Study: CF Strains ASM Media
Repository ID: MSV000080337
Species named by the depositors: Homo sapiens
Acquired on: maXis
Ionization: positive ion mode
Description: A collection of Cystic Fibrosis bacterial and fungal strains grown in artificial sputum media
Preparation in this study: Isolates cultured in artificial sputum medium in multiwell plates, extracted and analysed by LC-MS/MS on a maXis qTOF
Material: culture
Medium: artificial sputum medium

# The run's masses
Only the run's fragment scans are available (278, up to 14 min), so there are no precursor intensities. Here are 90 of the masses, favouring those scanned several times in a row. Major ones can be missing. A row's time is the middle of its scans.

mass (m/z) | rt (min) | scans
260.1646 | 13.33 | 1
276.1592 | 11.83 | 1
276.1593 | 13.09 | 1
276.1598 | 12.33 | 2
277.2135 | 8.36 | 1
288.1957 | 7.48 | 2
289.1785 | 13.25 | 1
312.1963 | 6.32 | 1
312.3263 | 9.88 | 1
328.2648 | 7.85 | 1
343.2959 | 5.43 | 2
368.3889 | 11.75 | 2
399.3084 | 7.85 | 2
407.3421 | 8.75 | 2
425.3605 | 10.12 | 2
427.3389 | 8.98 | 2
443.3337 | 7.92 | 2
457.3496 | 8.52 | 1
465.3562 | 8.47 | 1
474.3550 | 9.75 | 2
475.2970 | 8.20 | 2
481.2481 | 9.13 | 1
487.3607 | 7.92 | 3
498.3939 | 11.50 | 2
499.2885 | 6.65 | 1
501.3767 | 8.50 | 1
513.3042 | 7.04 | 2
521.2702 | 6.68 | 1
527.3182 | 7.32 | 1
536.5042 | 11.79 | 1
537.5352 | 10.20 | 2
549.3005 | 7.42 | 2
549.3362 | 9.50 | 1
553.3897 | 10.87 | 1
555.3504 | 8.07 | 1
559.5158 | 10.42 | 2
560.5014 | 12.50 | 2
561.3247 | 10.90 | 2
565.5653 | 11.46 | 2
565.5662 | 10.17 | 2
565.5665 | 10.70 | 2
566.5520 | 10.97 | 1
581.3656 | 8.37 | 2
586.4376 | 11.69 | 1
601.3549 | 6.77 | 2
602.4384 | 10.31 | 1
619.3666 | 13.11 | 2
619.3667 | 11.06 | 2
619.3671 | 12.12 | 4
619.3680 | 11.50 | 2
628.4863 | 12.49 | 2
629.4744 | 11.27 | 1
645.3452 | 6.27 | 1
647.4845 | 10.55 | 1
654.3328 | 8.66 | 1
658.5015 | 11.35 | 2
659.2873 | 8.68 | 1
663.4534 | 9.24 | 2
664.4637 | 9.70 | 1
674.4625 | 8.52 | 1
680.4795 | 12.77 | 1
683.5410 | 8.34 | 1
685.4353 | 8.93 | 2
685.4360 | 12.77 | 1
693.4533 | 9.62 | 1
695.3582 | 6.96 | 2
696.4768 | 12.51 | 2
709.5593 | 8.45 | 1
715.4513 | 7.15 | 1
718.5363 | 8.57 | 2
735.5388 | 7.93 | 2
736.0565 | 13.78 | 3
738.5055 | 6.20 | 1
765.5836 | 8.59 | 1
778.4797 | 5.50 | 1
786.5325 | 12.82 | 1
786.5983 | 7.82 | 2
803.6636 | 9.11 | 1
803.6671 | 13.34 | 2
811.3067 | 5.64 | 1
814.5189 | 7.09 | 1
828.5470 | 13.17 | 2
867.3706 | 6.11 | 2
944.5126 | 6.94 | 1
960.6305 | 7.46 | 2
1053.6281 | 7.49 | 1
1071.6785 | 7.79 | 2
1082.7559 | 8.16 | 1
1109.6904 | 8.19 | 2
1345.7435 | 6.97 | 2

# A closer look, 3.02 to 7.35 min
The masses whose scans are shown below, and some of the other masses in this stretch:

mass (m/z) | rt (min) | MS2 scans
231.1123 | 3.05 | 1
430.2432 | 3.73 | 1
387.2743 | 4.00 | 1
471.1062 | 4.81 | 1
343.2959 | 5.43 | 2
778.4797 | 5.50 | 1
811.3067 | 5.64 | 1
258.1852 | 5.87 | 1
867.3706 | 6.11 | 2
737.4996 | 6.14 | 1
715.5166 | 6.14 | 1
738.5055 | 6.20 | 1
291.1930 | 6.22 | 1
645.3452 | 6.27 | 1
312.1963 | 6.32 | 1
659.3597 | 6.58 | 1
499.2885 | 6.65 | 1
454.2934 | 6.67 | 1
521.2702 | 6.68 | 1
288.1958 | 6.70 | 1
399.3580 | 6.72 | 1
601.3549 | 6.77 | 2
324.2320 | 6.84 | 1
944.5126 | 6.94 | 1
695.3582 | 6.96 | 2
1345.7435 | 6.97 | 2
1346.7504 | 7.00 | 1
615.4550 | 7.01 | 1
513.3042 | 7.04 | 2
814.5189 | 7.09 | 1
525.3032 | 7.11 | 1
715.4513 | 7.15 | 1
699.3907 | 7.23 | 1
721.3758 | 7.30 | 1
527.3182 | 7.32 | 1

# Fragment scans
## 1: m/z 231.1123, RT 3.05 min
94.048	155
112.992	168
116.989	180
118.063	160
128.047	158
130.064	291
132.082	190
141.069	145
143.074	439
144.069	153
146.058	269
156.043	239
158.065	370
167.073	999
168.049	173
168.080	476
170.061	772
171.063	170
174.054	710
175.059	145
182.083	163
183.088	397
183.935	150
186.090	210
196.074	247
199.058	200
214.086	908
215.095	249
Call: Likely formula C13H14N2O2 ([M+H]+, ion C13H15N2O2+). (p = 0.84).
Peaks:
  130.064 C9H8N+
  141.069 C11H9+ (loss of C2H6N2O2)
  168.080 C12H10N+ (loss of CH5NO2)
  170.061 C11H8NO+ (loss of C2H7NO)
  174.054 C10H8NO2+ (loss of C3H7N)
  214.086 C13H12NO2+ (loss of NH3)

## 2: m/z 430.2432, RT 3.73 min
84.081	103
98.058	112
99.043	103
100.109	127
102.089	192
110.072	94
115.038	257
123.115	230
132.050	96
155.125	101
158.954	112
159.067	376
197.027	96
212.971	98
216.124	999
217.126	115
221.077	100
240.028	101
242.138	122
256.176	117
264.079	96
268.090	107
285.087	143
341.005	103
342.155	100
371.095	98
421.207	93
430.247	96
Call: Tentative composition C21H36NO8+. (p = 0.60).
Peaks:
  84.081 C5H10N+
  99.043 C5H7O2+
  115.038 C5H7O3+
  216.124 C10H18NO4+
  242.138 C12H20NO4+
  342.155 C16H24NO7+ (loss of C5H12O)
  430.247 C21H36NO8+ (precursor)

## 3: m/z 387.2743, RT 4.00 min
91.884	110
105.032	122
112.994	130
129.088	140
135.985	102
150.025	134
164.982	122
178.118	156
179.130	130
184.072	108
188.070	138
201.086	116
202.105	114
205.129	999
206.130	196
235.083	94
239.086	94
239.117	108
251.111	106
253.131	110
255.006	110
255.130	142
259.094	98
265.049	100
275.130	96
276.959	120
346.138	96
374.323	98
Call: The ion is C20H36N4NaO2+. This scan alone may not settle the call.

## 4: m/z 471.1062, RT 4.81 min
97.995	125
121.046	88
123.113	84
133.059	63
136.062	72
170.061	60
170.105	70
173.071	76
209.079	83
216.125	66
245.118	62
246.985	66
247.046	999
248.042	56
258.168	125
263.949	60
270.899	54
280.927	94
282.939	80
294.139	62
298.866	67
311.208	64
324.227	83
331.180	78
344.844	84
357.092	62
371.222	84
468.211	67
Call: The ion is C26H16N4NaO4+. This scan alone may not settle the call. (p = 0.96).
Peaks:
  170.061 C11H8NO+
  173.071 C10H9N2O+
  248.042 C12H7N3NaO2+

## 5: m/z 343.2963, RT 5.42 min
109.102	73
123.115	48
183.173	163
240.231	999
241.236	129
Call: The ion is C19H39N2O3+. (p = 0.97). Class: Carboxylic acids and derivatives. This scan alone may not settle the call.
Peaks:
  109.102 C8H13+
  183.173 C12H23O+
  240.231 C15H30NO+

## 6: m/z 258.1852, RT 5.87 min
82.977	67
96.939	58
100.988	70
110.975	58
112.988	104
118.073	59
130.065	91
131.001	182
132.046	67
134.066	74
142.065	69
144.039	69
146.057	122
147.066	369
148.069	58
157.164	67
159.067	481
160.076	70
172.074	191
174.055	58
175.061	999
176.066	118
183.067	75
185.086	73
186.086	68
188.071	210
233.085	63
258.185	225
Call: Likely formula C17H23NO ([M+H]+, ion C17H24NO+). Some main peaks are unassigned, so the spectrum may be mixed.

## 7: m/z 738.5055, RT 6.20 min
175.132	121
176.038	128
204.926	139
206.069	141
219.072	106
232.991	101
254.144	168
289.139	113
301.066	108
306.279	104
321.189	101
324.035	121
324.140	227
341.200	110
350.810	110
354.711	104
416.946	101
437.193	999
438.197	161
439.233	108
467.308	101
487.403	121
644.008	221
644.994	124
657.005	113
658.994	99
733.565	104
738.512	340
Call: Tentative composition C41H73NO8P+.
Peaks:
  175.132 C9H19O3+
  289.139 C10H26O7P+
  306.279 C20H36NO+
  324.140 C23H18NO+
  738.512 C41H73NO8P+ (precursor)

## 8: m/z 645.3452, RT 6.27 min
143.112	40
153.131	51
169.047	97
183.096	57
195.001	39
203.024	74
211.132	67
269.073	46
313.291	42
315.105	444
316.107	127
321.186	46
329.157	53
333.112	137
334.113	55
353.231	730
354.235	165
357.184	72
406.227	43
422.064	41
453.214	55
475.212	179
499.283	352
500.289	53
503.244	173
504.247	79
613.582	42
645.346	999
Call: Likely formula C30H54O13 ([M+Na]+, ion C30H54NaO13+). (p = 0.77).
Structure candidates for C30H54O13 [M+Na]+, most likely first:
  CCCCCCCC(CC(=O)O)OC(=O)CC(CCCCC)OC1OC(C)C(O)C(O)C1OC1OC(C)C(O)C(O)C1O 39%
  CCCCCCCC(CC(=O)OC(CCCCC)CC(=O)O)OC1OC(C)C(O)C(O)C1OC1OC(C)C(O)C(O)C1O 5%
  none of these 56%
Peaks:
  169.047 C6H10NaO4+
  313.291 C23H37+
  321.186 C22H25O2+
  329.157 C14H26NaO7+
  475.212 C20H36NaO11+
  503.244 C22H40NaO11+
  645.346 C30H54NaO13+ (precursor)

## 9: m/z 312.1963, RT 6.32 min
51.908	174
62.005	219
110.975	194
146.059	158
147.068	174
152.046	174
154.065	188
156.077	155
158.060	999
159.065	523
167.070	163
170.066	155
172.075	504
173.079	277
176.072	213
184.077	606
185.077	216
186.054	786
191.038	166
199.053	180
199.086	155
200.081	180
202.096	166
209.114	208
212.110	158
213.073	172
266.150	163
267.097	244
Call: The ion is C20H26NO2+. Some main peaks are unassigned, so the spectrum may be mixed.

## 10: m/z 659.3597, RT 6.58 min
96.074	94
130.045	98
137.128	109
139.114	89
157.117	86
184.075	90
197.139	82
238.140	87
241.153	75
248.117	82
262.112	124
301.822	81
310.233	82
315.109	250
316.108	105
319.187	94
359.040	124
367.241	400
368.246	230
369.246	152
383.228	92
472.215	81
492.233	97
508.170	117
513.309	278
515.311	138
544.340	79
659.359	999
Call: Tentative composition C31H56NaO13+. This scan alone may not settle the call.

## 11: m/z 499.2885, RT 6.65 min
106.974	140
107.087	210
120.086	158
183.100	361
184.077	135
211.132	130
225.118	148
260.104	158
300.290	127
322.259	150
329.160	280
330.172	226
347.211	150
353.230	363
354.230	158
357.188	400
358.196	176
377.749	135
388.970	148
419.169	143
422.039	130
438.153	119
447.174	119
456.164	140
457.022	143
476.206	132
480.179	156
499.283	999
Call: The ion is C24H44NaO9+. This scan alone may not settle the call.

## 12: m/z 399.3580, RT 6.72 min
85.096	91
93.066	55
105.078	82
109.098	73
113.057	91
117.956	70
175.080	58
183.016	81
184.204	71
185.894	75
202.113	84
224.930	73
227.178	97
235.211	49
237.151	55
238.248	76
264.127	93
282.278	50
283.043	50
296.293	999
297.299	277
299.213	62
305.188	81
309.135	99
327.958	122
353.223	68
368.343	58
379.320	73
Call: Likely formula C23H46N2O3 ([M+H]+, ion C23H47N2O3+). (p = 0.89). Class: Carboxylic acids and derivatives.
Structure candidates for C23H46N2O3 [M+H]+, most likely first:
  pendecamaine, CCCCCCCCCCCCCCCC(=O)NCCC[N+](C)(C)CC(=O)[O-] 49%
  none of these 51%
Peaks:
  93.066 C2H9N2O2+
  282.278 C18H36NO+
  296.293 C19H38NO+

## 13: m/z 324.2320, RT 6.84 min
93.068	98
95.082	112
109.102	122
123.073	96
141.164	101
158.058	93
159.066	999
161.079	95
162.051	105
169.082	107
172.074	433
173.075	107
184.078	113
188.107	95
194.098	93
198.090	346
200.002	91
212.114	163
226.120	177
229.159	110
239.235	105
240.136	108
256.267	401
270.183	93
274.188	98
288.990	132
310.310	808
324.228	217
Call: Tentative composition C22H30NO+. Some main peaks are unassigned, so the spectrum may be mixed.

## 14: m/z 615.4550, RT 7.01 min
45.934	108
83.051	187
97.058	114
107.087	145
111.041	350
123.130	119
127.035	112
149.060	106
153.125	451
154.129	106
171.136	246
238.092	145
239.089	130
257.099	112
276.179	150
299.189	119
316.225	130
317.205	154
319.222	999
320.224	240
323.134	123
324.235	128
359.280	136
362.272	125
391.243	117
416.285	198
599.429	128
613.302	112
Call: Tentative composition C36H64NaO6+. This scan alone may not settle the call. (p = 0.74).
Peaks:
  111.041 C4H8NaO2+
  127.035 C4H8NaO3+
  149.060 C9H9O2+
  153.125 C8H18NaO+
  257.099 C10H18NaO6+
  319.222 C18H32NaO3+
  359.280 C20H39O5+
  391.243 C21H36NaO5+
  599.429 C35H60NaO6+ (loss of CH4)

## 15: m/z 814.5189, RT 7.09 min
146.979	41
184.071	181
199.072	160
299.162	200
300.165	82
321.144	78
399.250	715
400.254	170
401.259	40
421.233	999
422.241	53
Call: Tentatively Tri(butoxyethyl)phosphate, CCCCOCCOP(=O)(OCCOCCCC)OCCOCCCC or a related isomer (C18H39O7P, [2M+NH4]+). This ion alone may not settle the call. (p = 0.60).
Peaks:
  199.072 C6H16O5P+
  321.144 C14H26O6P+
  421.233 C20H38O7P+

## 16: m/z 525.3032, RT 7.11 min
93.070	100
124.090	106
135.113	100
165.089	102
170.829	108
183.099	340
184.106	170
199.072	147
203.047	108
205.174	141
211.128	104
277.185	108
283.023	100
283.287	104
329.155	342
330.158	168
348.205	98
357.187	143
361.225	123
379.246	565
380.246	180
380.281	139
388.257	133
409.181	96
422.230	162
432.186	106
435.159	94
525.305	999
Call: Neutral losses: C6H10O4 to 379.246. Low-mass fragments fit 93.070 C7H9+. No formula scored well. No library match.

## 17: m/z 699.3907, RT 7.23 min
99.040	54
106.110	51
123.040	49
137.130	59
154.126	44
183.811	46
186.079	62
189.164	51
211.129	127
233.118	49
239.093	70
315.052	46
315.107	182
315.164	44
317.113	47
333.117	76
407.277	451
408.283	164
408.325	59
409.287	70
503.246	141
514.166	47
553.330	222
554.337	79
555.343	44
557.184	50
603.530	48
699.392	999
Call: Likely formula C34H60O13 ([M+Na]+, ion C34H60NaO13+). (p = 0.91). Class: Fatty Acyls. This scan alone may not settle the call.
Structure candidates for C34H60O13 [M+Na]+, most likely first:
  CCCCCCCC=CC(CC(=O)O)OC(=O)CC(CCCCCCC)OC1OC(C)C(O)C(O)C1OC1OC(C)C(O)C(O)C1O (in silico) 11%
  none of these 89%
Peaks:
  99.040 C3H8NaO2+
  189.164 C14H21+
  211.129 C10H20NaO3+
  233.118 C14H17O3+
  239.093 C12H15O5+
  315.164 C12H27O9+
  699.392 C34H60NaO13+ (precursor)

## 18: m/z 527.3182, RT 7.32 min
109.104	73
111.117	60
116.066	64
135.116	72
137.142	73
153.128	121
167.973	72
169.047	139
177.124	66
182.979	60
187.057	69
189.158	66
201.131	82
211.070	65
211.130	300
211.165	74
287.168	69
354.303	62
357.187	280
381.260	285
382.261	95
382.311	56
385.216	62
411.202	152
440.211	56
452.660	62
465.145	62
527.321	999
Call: Likely Rha-C10-C10, CCCCCCCC(CC(=O)O)OC(=O)CC(CCCCCCC)OC1OC(C)C(O)C(O)C1O or a close isomer (C26H48O9, [M+Na]+). (p = 0.75).
Structure candidates for C26H48O9 [M+Na]+, most likely first:
  Rha-C10-C10, CCCCCCCC(CC(=O)O)OC(=O)CC(CCCCCCC)OC1OC(C)C(O)C(O)C1O 43%
  CC1OC(OCCCCCCCCCC(=O)OCCCCCCCCCC(=O)O)C(O)C(O)C1O 8%
  none of these 49%
Peaks:
  111.117 C8H15+
  135.116 C10H15+
  153.128 C10H17O+
  169.047 C6H10NaO4+
  177.124 C10H18NaO+
  187.057 C6H12NaO5+
  211.130 C10H20NaO3+
  357.187 C16H30NaO7+
  381.260 C20H38NaO5+
  411.202 C19H32NaO8+
  527.321 C26H48NaO9+ (precursor)

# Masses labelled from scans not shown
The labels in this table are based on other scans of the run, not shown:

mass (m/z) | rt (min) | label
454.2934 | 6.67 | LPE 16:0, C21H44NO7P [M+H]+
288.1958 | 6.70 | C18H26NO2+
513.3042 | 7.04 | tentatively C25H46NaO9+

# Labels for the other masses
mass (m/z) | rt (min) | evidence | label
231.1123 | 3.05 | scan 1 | probably C13H14N2O2 [M+H]+
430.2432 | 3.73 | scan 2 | tentatively C21H36NO8+
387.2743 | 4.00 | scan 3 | probably C20H36N4NaO2+
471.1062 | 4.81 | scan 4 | probably C26H16N4NaO4+
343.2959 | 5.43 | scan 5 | probably C19H39N2O3+
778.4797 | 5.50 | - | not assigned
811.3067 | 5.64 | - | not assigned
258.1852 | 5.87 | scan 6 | probably C17H23NO [M+H]+ (the spectrum may be mixed)
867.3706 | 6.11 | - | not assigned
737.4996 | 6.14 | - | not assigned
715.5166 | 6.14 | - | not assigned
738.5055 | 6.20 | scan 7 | tentatively C41H73NO8P+
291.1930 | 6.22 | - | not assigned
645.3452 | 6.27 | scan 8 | probably C30H54O13 [M+Na]+
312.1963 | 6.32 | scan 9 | probably C20H26NO2+ (the spectrum may be mixed)
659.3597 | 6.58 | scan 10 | tentatively C31H56NaO13+
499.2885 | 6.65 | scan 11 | probably C24H44NaO9+
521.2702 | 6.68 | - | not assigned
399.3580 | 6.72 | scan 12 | probably C23H46N2O3 [M+H]+
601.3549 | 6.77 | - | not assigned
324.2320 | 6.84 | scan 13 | tentatively C22H30NO+ (the spectrum may be mixed)
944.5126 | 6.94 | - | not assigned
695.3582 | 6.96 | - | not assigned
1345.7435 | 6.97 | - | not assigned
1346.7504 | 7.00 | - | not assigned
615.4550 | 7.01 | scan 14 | tentatively C36H64NaO6+
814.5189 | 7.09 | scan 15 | tentatively Tri(butoxyethyl)phosphate or an isomer, C18H39O7P [2M+NH4]+, usually a lab contaminant
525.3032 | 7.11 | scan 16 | not assigned
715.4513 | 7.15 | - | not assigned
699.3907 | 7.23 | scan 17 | probably C34H60O13 [M+Na]+
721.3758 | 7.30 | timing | probably [M+2Na-H]+ of the molecule that gives 699.3907 (C34H60O13)
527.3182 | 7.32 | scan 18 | likely Rha-C10-C10 or an isomer, C26H48O9 [M+Na]+

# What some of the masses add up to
- At 7.23 min, 2 masses probably come from one molecule, C34H60O13: 699.3907 [M+Na]+ and 721.3758 [M+2Na-H]+.